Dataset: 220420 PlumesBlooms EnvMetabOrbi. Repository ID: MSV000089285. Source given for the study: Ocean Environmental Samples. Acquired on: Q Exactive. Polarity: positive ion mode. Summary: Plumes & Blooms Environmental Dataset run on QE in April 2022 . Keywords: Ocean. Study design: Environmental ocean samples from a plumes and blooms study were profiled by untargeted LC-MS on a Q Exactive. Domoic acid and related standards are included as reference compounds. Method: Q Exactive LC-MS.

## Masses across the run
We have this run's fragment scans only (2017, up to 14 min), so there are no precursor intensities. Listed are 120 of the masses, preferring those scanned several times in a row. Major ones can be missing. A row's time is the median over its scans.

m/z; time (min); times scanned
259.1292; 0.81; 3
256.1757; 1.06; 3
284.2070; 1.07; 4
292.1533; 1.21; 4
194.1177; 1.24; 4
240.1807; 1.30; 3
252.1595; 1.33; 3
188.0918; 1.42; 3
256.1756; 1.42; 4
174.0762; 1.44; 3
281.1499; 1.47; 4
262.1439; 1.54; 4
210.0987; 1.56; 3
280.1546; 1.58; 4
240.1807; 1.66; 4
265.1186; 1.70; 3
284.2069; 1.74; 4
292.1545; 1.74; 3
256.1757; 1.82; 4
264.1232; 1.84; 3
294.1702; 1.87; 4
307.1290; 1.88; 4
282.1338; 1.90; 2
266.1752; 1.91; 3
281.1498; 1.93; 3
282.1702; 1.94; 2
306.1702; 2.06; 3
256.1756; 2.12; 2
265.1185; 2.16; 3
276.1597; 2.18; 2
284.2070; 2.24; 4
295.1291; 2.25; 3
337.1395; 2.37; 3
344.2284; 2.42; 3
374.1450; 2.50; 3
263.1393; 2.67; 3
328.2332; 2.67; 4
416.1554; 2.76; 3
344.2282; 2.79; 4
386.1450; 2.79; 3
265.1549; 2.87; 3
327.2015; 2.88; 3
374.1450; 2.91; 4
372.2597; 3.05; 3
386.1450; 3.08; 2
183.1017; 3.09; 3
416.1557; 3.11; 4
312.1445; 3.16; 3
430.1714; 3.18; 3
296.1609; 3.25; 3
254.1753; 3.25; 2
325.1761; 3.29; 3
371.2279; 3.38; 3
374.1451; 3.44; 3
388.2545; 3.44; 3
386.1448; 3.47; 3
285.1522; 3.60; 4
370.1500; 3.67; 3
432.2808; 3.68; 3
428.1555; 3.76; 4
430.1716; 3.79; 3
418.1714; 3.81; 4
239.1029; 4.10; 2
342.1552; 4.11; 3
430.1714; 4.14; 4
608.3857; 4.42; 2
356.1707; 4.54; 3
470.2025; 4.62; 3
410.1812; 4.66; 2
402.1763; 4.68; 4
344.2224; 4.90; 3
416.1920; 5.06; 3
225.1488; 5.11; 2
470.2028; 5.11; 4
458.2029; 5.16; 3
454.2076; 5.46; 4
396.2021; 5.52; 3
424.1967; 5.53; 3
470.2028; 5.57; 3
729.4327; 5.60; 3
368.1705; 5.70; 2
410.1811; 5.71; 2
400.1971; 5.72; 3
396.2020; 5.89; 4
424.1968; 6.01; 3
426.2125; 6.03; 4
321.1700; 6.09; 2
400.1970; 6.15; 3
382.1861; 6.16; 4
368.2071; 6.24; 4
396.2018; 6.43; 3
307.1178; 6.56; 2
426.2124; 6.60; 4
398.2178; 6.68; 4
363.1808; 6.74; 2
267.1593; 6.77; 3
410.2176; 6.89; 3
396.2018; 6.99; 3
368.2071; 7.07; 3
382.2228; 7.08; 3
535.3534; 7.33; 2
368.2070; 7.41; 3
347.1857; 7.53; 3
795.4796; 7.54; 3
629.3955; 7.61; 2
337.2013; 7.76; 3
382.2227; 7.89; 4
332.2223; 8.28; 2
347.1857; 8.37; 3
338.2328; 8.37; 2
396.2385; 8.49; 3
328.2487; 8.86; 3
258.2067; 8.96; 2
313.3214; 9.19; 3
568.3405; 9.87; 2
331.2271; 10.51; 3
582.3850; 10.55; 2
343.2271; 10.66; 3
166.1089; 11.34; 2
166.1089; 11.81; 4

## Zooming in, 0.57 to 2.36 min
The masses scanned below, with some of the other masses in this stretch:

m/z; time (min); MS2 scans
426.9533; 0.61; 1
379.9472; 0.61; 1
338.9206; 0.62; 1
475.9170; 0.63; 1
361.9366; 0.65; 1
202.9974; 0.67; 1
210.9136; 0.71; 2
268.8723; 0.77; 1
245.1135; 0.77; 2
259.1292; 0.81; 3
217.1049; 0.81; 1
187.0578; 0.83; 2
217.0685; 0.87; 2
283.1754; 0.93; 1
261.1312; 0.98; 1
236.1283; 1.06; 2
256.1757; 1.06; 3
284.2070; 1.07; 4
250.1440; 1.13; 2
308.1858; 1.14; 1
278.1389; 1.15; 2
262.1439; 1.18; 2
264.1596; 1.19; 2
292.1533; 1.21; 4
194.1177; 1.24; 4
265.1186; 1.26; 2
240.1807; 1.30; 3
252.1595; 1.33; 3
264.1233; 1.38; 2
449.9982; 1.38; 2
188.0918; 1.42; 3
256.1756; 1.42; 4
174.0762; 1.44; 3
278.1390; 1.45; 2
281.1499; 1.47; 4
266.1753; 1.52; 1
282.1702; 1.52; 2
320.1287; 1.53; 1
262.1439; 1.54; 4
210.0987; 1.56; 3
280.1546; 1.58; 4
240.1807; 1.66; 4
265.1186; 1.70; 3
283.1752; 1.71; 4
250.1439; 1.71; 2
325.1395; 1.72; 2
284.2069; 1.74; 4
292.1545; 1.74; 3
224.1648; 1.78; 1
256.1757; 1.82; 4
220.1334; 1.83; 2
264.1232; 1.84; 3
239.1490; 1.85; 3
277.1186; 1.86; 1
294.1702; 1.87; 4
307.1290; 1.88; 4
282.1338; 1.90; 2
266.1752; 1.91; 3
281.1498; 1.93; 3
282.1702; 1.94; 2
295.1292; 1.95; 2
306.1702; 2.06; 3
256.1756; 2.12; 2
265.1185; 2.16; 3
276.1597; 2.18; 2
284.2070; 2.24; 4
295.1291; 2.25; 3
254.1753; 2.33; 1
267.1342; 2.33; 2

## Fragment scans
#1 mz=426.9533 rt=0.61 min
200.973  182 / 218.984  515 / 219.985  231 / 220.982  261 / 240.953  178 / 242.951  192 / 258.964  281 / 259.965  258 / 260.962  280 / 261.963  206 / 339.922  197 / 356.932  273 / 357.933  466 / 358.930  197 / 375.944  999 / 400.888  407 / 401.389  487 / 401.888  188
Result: Reads as inorganic or metal-containing ion. Estimated probability 0.80.

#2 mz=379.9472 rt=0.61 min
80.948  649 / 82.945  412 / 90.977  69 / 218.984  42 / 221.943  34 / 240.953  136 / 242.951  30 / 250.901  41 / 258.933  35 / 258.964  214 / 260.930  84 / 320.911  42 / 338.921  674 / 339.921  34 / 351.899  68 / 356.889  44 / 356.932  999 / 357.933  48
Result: Reads as inorganic or metal-containing ion. Estimated probability 0.80.

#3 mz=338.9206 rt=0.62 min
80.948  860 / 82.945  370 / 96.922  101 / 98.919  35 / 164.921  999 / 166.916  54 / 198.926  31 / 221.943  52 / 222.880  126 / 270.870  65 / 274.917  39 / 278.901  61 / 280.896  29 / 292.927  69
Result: Reads as inorganic or metal-containing ion. Estimated probability 0.80.

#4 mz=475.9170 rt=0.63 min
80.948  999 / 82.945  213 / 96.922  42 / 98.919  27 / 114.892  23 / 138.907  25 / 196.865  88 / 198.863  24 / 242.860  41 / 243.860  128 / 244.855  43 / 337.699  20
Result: Reads as inorganic or metal-containing ion. Estimated probability 0.80.

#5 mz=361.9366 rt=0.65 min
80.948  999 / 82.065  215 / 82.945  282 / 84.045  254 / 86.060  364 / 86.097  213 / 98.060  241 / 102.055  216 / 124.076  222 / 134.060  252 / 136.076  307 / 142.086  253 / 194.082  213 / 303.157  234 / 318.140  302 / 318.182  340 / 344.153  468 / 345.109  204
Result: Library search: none. No formula scored well. Small ions: 142.086 C7H12NO2+, 136.076 C8H10NO+, 124.076 C7H10NO+, 102.055 C4H8NO2+, 98.060 C5H8NO+, 86.097 C5H12N+, 86.060 C4H8NO+, 84.045 C4H6NO+, 82.065 C5H8N+. Commonly read as 136.076 (tyrosine immonium), 86.097 (leucine or isoleucine immonium), 84.045 (glutamate or glutamine fragment), though other structures fit.

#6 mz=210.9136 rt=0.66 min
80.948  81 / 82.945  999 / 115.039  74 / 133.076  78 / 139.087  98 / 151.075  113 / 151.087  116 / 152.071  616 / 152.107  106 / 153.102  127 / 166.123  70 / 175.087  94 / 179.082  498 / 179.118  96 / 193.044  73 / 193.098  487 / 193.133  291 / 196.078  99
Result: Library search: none. No formula scored well.

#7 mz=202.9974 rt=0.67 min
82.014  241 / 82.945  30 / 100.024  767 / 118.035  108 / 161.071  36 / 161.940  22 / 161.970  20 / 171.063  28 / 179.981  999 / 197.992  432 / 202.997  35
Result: Likely magnesium adduct ion: MgC4H7N2O4S+. Estimated probability 0.50.

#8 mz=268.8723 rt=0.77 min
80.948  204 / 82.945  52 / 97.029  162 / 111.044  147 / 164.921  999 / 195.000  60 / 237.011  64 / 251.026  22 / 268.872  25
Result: Reads as inorganic or metal-containing ion. Estimated probability 0.80.

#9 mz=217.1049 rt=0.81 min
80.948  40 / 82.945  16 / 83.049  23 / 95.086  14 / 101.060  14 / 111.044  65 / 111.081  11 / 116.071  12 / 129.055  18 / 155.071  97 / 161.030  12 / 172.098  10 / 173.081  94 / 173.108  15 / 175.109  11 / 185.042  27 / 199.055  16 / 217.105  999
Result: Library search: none. No formula scored well. Small ions: 173.081 C8H13O4+.

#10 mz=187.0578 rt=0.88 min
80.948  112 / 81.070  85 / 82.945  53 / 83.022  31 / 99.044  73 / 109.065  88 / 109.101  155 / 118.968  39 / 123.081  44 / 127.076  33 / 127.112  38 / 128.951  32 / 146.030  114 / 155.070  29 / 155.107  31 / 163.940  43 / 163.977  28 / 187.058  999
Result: Tentative composition C6H12NaO5+. This scan alone may not settle the call.

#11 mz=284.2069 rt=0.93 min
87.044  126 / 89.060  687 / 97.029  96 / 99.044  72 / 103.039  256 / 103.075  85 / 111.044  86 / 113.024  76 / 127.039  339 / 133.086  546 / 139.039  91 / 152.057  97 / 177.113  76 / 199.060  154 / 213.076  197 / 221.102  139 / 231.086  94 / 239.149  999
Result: Likely formula C12H26O6 ([M+NH4]+, ion C12H30NO6+). Estimated probability 0.87.
Fragment ions:
  m/z 87.044 C4H7O2+
  m/z 89.060 C4H9O2+
  m/z 97.029 C5H5O2+
  m/z 99.044 C5H7O2+
  m/z 103.039 C4H7O3+
  m/z 103.075 C5H11O2+
  m/z 111.044 C6H7O2+
  m/z 113.024 C5H5O3+
  m/z 127.039 C6H7O3+
  m/z 133.086 C6H13O3+
  m/z 239.149 C10H23O6+ loss of C2H7N

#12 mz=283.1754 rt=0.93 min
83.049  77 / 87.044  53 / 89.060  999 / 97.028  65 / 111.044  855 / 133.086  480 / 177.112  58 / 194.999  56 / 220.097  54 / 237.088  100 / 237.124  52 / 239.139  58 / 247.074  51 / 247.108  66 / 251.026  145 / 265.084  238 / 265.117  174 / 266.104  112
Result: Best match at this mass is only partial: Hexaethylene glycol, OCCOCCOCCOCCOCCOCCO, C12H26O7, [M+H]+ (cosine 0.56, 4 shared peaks). Tentative formulas, best first: C12H27O7+ 0.49. Small ions: 133.086 C6H13O3+, 89.060 C4H9O2+, 83.049 C5H7O+. Commonly read as 133.086 (polyethylene glycol unit), 89.060 (polyethylene glycol unit), though other structures fit.

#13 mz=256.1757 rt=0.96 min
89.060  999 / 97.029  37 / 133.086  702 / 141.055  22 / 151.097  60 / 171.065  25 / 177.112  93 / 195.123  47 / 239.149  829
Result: C10H22O6, seen as [M+NH4]+; assigned to pentaethylene glycol, OCCOCCOCCOCCOCCO. Estimated probability 0.91.
Fragment ions:
  m/z 89.060 C4H9O2+ (piece *CCOCCO)
  m/z 133.086 C6H13O3+ (piece *CCOCCOCCO)
  m/z 151.097 C6H15O4+ (piece *OCCOCCOCCO)
  m/z 177.112 C8H17O4+ (piece *CCOCCOCCOCCO)
  m/z 195.123 C8H19O5+ (piece *OCCOCCOCCOCCO)
  m/z 239.149 C10H23O6+ loss of NH3
Candidates for C10H22O6 [M+NH4]+, with the chance of each:
  pentaethylene glycol, OCCOCCOCCOCCOCCO, p=0.91
  not listed, p=0.09

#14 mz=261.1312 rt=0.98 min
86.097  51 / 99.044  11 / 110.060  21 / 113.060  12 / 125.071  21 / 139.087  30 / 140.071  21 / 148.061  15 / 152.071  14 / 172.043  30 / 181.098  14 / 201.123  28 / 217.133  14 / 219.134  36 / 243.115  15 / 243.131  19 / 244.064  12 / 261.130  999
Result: Appears at about the same time as scan 13, and together they fit one molecule, C10H22O6, as [M+NH4]+ there and [M+Na]+ here. Going by this scan only: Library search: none. No formula scored well. Small ions: 152.071 C8H10NO2+, 140.071 C7H10NO2+, 139.087 C7H11N2O+, 125.071 C6H9N2O+, 110.060 C6H8NO+, 86.097 C5H12N+. Commonly read as 86.097 (leucine or isoleucine immonium), though other structures fit.

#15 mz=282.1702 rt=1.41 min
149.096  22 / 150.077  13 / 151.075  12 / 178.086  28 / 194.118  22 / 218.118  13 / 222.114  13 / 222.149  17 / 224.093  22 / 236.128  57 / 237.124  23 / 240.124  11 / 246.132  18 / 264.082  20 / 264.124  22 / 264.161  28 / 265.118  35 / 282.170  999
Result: The ion is C15H24NO4+. Estimated probability 0.99.
Fragment ions:
  m/z 149.096 C10H13O+ loss of C5H11NO3
  m/z 150.077 C5H12NO4+ loss of C10H12
  m/z 151.075 C9H11O2+ loss of C6H13NO2
  m/z 178.086 C10H12NO2+ loss of C5H12O2
  m/z 194.118 C11H16NO2+ loss of C4H8O2
  m/z 218.118 C13H16NO2+
  m/z 222.114 C12H16NO3+ loss of C3H8O
  m/z 222.149 C13H20NO2+ loss of C2H4O2
  m/z 224.093 C11H14NO4+ loss of C4H10
  m/z 236.128 C13H18NO3+ loss of C2H6O
  m/z 240.124 C12H18NO4+ loss of C3H6
  m/z 264.161 C15H22NO3+ loss of H2O
  m/z 282.170 C15H24NO4+ precursor

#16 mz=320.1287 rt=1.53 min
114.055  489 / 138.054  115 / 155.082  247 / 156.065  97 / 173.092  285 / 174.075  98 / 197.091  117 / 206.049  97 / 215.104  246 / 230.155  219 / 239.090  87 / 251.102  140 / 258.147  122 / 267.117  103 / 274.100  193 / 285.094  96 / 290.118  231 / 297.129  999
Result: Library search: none. No formula scored well. Losses from the precursor: CH2O to 290.118. Small ions: 173.092 C7H13N2O3+, 155.082 C7H11N2O2+, 114.055 C5H8NO2+.

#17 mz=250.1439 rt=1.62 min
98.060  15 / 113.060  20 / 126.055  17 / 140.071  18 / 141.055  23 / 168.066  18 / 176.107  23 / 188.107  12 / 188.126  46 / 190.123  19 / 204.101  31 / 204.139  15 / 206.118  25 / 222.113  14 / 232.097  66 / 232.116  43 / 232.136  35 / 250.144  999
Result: Tentative composition C14H20NO3+. Estimated probability 0.81.
Fragment ions:
  m/z 98.060 C5H8NO+ loss of C9H12O2
  m/z 113.060 C6H9O2+ loss of C8H11NO
  m/z 126.055 C6H8NO2+ loss of C8H12O
  m/z 140.071 C7H10NO2+ loss of C7H10O
  m/z 141.055 C7H9O3+ loss of C7H11N
  m/z 168.066 C8H10NO3+ loss of C6H10
  m/z 176.107 C11H14NO+ loss of C3H6O2
  m/z 188.107 C12H14NO+ loss of C2H6O2
  m/z 190.123 C12H16NO+ loss of C2H4O2
  m/z 204.101 C12H14NO2+ loss of C2H6O
  m/z 204.139 C13H18NO+ loss of CH2O2
  m/z 206.118 C12H16NO2+ loss of C2H4O
  m/z 222.113 C12H16NO3+ loss of C2H4
  m/z 250.144 C14H20NO3+ precursor

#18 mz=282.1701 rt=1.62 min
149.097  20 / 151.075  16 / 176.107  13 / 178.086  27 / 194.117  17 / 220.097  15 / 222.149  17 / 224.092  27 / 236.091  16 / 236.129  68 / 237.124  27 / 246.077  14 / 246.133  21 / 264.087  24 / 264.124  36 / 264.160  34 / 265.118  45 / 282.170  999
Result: Likely formula C15H23NO4 ([M+H]+, ion C15H24NO4+). Estimated probability 0.81.
Fragment ions:
  m/z 149.097 C10H13O+ loss of C5H11NO3
  m/z 151.075 C9H11O2+ loss of C6H13NO2
  m/z 176.107 C11H14NO+ loss of C4H10O3
  m/z 178.086 C10H12NO2+ loss of C5H12O2
  m/z 194.117 C11H16NO2+ loss of C4H8O2
  m/z 220.097 C12H14NO3+
  m/z 222.149 C13H20NO2+ loss of C2H4O2
  m/z 224.092 C11H14NO4+ loss of C4H10
  m/z 236.129 C13H18NO3+ loss of C2H6O
  m/z 264.160 C15H22NO3+ loss of H2O
  m/z 282.170 C15H24NO4+ precursor

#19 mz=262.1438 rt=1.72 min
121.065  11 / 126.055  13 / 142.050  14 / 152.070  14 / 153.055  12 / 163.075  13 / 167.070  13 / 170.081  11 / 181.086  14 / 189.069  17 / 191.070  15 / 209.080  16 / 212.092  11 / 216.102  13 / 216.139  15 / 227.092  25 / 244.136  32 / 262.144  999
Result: Tentative composition C15H20NO3+. Estimated probability 0.76.
Fragment ions:
  m/z 121.065 C8H9O+ loss of C7H11NO2
  m/z 126.055 C6H8NO2+ loss of C9H12O
  m/z 142.050 C6H8NO3+ loss of C9H12
  m/z 152.070 C8H10NO2+ loss of C7H10O
  m/z 153.055 C8H9O3+ loss of C7H11N
  m/z 163.075 C10H11O2+ loss of C5H9NO
  m/z 167.070 C9H11O3+ loss of C6H9N
  m/z 170.081 C8H12NO3+ loss of C7H8
  m/z 181.086 C10H13O3+ loss of C5H7N
  m/z 191.070 C11H11O3+ loss of C4H9N
  m/z 216.102 C13H14NO2+ loss of C2H6O
  m/z 216.139 C14H18NO+ loss of CH2O2
  m/z 262.144 C15H20NO3+ precursor

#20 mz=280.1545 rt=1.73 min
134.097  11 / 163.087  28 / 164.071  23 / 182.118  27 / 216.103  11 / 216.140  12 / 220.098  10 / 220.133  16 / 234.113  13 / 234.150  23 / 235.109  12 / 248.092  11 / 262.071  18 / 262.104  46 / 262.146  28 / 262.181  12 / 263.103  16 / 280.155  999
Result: Tentative composition C15H22NO4+. Estimated probability 0.89.
Fragment ions:
  m/z 134.097 C9H12N+ loss of C6H10O4
  m/z 164.071 C9H10NO2+ loss of C6H12O2
  m/z 182.118 C10H16NO2+ loss of C5H6O2
  m/z 216.103 C13H14NO2+
  m/z 220.098 C12H14NO3+ loss of C3H8O
  m/z 220.133 C13H18NO2+ loss of C2H4O2
  m/z 234.113 C13H16NO3+ loss of C2H6O
  m/z 234.150 C14H20NO2+ loss of CH2O2
  m/z 280.155 C15H22NO4+ precursor

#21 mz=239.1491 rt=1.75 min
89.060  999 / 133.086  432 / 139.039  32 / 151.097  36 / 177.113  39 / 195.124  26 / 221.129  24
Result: Likely pentaethylene glycol, OCCOCCOCCOCCOCCO (C10H22O6, [M+H]+). Estimated probability 0.84.
Fragment ions:
  m/z 89.060 C4H9O2+ (piece *CCOCCO)
  m/z 133.086 C6H13O3+ (piece *CCOCCOCCO)
Candidates for C10H22O6 [M+H]+, with the chance of each:
  pentaethylene glycol, OCCOCCOCCOCCOCCO, p=0.84
  not listed, p=0.16

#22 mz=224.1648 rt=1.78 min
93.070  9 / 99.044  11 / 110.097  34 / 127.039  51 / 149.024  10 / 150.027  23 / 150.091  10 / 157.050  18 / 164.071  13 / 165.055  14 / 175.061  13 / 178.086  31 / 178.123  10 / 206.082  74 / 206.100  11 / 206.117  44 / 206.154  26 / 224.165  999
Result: Tentative composition C13H22NO2+. The call may need more than this one scan.

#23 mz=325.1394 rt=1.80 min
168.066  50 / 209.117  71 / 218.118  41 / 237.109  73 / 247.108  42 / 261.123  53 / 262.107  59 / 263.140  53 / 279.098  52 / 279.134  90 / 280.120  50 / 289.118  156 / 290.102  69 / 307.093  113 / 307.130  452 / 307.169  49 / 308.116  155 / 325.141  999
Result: Likely formula C15H20N2O6 ([M+H]+, ion C15H21N2O6+). Estimated probability 0.77.
Fragment ions:
  m/z 168.066 C8H10NO3+ loss of C7H11NO3
  m/z 209.117 C12H17O3+ loss of C3H4N2O3
  m/z 218.118 C13H16NO2+ loss of C2H5NO4
  m/z 237.109 C8H17N2O6+ loss of C7H4
  m/z 247.108 C13H15N2O3+ loss of C2H6O3
  m/z 263.140 C14H19N2O3+ loss of CH2O3
  m/z 279.098 C13H15N2O5+ loss of C2H6O
  m/z 279.134 C14H19N2O4+ loss of CH2O2
  m/z 289.118 C15H17N2O4+ loss of 2 H2O
  m/z 307.130 C15H19N2O5+ loss of H2O
  m/z 325.141 C15H21N2O6+ precursor

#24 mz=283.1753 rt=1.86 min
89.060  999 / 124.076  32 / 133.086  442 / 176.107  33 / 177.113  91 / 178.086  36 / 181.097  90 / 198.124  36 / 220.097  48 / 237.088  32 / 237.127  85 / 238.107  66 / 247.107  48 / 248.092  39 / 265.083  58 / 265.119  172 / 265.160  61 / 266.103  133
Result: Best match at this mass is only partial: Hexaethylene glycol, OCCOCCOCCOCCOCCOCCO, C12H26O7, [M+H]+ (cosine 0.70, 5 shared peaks). Tentative formulas, best first: C12H27O7+ 0.32. Small ions: 133.086 C6H13O3+, 89.060 C4H9O2+. Commonly read as 133.086 (polyethylene glycol unit), 89.060 (polyethylene glycol unit), though other structures fit.

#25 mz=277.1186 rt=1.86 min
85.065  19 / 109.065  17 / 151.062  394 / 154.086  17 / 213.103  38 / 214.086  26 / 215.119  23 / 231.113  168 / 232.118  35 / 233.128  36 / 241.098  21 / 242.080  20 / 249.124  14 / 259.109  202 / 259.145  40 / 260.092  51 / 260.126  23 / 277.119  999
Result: The ion is C14H17N2O4+.

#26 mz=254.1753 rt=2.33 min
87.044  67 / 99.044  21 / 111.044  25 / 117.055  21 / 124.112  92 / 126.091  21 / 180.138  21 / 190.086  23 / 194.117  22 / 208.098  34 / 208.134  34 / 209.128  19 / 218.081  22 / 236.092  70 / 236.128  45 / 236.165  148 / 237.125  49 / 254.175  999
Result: Likely formula C14H23NO3 ([M+H]+, ion C14H24NO3+). Estimated probability 0.76.
Fragment ions:
  m/z 87.044 C4H7O2+ loss of C10H17NO
  m/z 99.044 C5H7O2+ loss of C9H17NO
  m/z 111.044 C6H7O2+ loss of C8H17NO
  m/z 117.055 C5H9O3+ loss of C9H15N
  m/z 124.112 C8H14N+ loss of C6H10O3
  m/z 126.091 C7H12NO+ loss of C7H12O2
  m/z 180.138 C11H18NO+ loss of C3H6O2
  m/z 194.117 C11H16NO2+ loss of C3H8O
  m/z 208.134 C12H18NO2+ loss of C2H6O
  m/z 236.165 C14H22NO2+ loss of H2O
  m/z 254.175 C14H24NO3+ precursor

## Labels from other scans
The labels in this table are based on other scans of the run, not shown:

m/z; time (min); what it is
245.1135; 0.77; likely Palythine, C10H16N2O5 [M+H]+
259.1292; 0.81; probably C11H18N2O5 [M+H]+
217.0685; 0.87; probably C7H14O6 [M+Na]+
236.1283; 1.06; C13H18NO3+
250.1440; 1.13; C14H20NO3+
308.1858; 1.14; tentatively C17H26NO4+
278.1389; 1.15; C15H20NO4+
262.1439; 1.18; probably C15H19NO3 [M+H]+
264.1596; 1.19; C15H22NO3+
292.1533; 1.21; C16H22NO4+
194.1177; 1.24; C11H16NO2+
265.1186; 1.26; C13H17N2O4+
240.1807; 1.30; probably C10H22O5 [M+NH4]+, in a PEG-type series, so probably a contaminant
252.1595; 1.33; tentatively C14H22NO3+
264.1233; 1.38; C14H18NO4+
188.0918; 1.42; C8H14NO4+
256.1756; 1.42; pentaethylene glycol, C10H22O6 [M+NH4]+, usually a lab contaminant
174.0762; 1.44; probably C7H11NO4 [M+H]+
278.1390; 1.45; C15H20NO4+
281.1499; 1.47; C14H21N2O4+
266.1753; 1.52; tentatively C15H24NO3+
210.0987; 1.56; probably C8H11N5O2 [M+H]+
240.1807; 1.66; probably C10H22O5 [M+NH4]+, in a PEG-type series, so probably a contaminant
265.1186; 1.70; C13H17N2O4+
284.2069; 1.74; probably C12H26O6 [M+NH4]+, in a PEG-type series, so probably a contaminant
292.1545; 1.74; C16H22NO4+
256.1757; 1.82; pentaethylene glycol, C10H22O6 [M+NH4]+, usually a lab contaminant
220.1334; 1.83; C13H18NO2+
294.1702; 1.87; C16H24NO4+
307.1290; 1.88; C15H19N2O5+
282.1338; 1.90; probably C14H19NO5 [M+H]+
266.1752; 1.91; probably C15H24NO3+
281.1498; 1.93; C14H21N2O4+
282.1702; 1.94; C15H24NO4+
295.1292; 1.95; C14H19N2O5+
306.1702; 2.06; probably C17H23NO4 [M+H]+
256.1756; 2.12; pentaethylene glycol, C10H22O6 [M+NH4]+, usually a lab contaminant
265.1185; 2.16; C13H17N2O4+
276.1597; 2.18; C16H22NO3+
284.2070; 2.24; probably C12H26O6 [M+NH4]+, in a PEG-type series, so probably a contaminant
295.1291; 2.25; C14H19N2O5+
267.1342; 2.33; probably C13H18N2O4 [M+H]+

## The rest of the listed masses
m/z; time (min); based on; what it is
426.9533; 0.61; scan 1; probably an inorganic or metal-containing ion
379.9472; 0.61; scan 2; probably an inorganic or metal-containing ion
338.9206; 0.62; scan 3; probably an inorganic or metal-containing ion
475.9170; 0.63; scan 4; probably an inorganic or metal-containing ion
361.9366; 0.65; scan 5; unknown
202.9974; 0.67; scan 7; probably a magnesium adduct ion
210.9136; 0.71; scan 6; unknown
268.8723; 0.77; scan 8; probably an inorganic or metal-containing ion
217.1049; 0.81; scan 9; unknown
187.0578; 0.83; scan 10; tentatively C6H12NaO5+
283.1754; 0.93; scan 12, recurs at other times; unknown (perhaps background, or a peak's tail)
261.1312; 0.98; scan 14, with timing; probably [M+Na]+ of the molecule that gives 256.1757 (pentaethylene glycol), usually a lab contaminant
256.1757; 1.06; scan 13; pentaethylene glycol, C10H22O6 [M+NH4]+, usually a lab contaminant
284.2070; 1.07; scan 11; probably C12H26O6 [M+NH4]+, in a PEG-type series, so probably a contaminant
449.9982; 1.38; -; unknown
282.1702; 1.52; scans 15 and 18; probably C15H23NO4 [M+H]+
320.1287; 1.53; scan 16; unknown
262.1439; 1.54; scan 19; tentatively C15H20NO3+
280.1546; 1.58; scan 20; tentatively C15H22NO4+
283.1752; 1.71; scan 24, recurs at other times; unknown (perhaps background, or a peak's tail)
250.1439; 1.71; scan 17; tentatively C14H20NO3+
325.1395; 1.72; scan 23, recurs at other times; probably C15H20N2O6 [M+H]+ (perhaps background, or a peak's tail)
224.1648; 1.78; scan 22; tentatively C13H22NO2+
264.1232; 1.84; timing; probably [M+H-H2O]+ of the molecule that gives 282.1338 (C14H19NO5)
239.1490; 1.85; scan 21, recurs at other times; likely pentaethylene glycol, C10H22O6 [M+H]+, usually a lab contaminant (perhaps background, or a peak's tail)
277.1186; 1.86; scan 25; probably C14H17N2O4+
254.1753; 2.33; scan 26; probably C14H23NO3 [M+H]+

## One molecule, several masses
- At 1.06 min, 2 masses probably come from one molecule, pentaethylene glycol (C10H22O6), usually a lab contaminant: 256.1757 [M+NH4]+ and 261.1312 [M+Na]+.
- At 1.90 min, 2 masses probably come from one molecule, C14H19NO5: 282.1338 [M+H]+ and 264.1232 [M+H-H2O]+.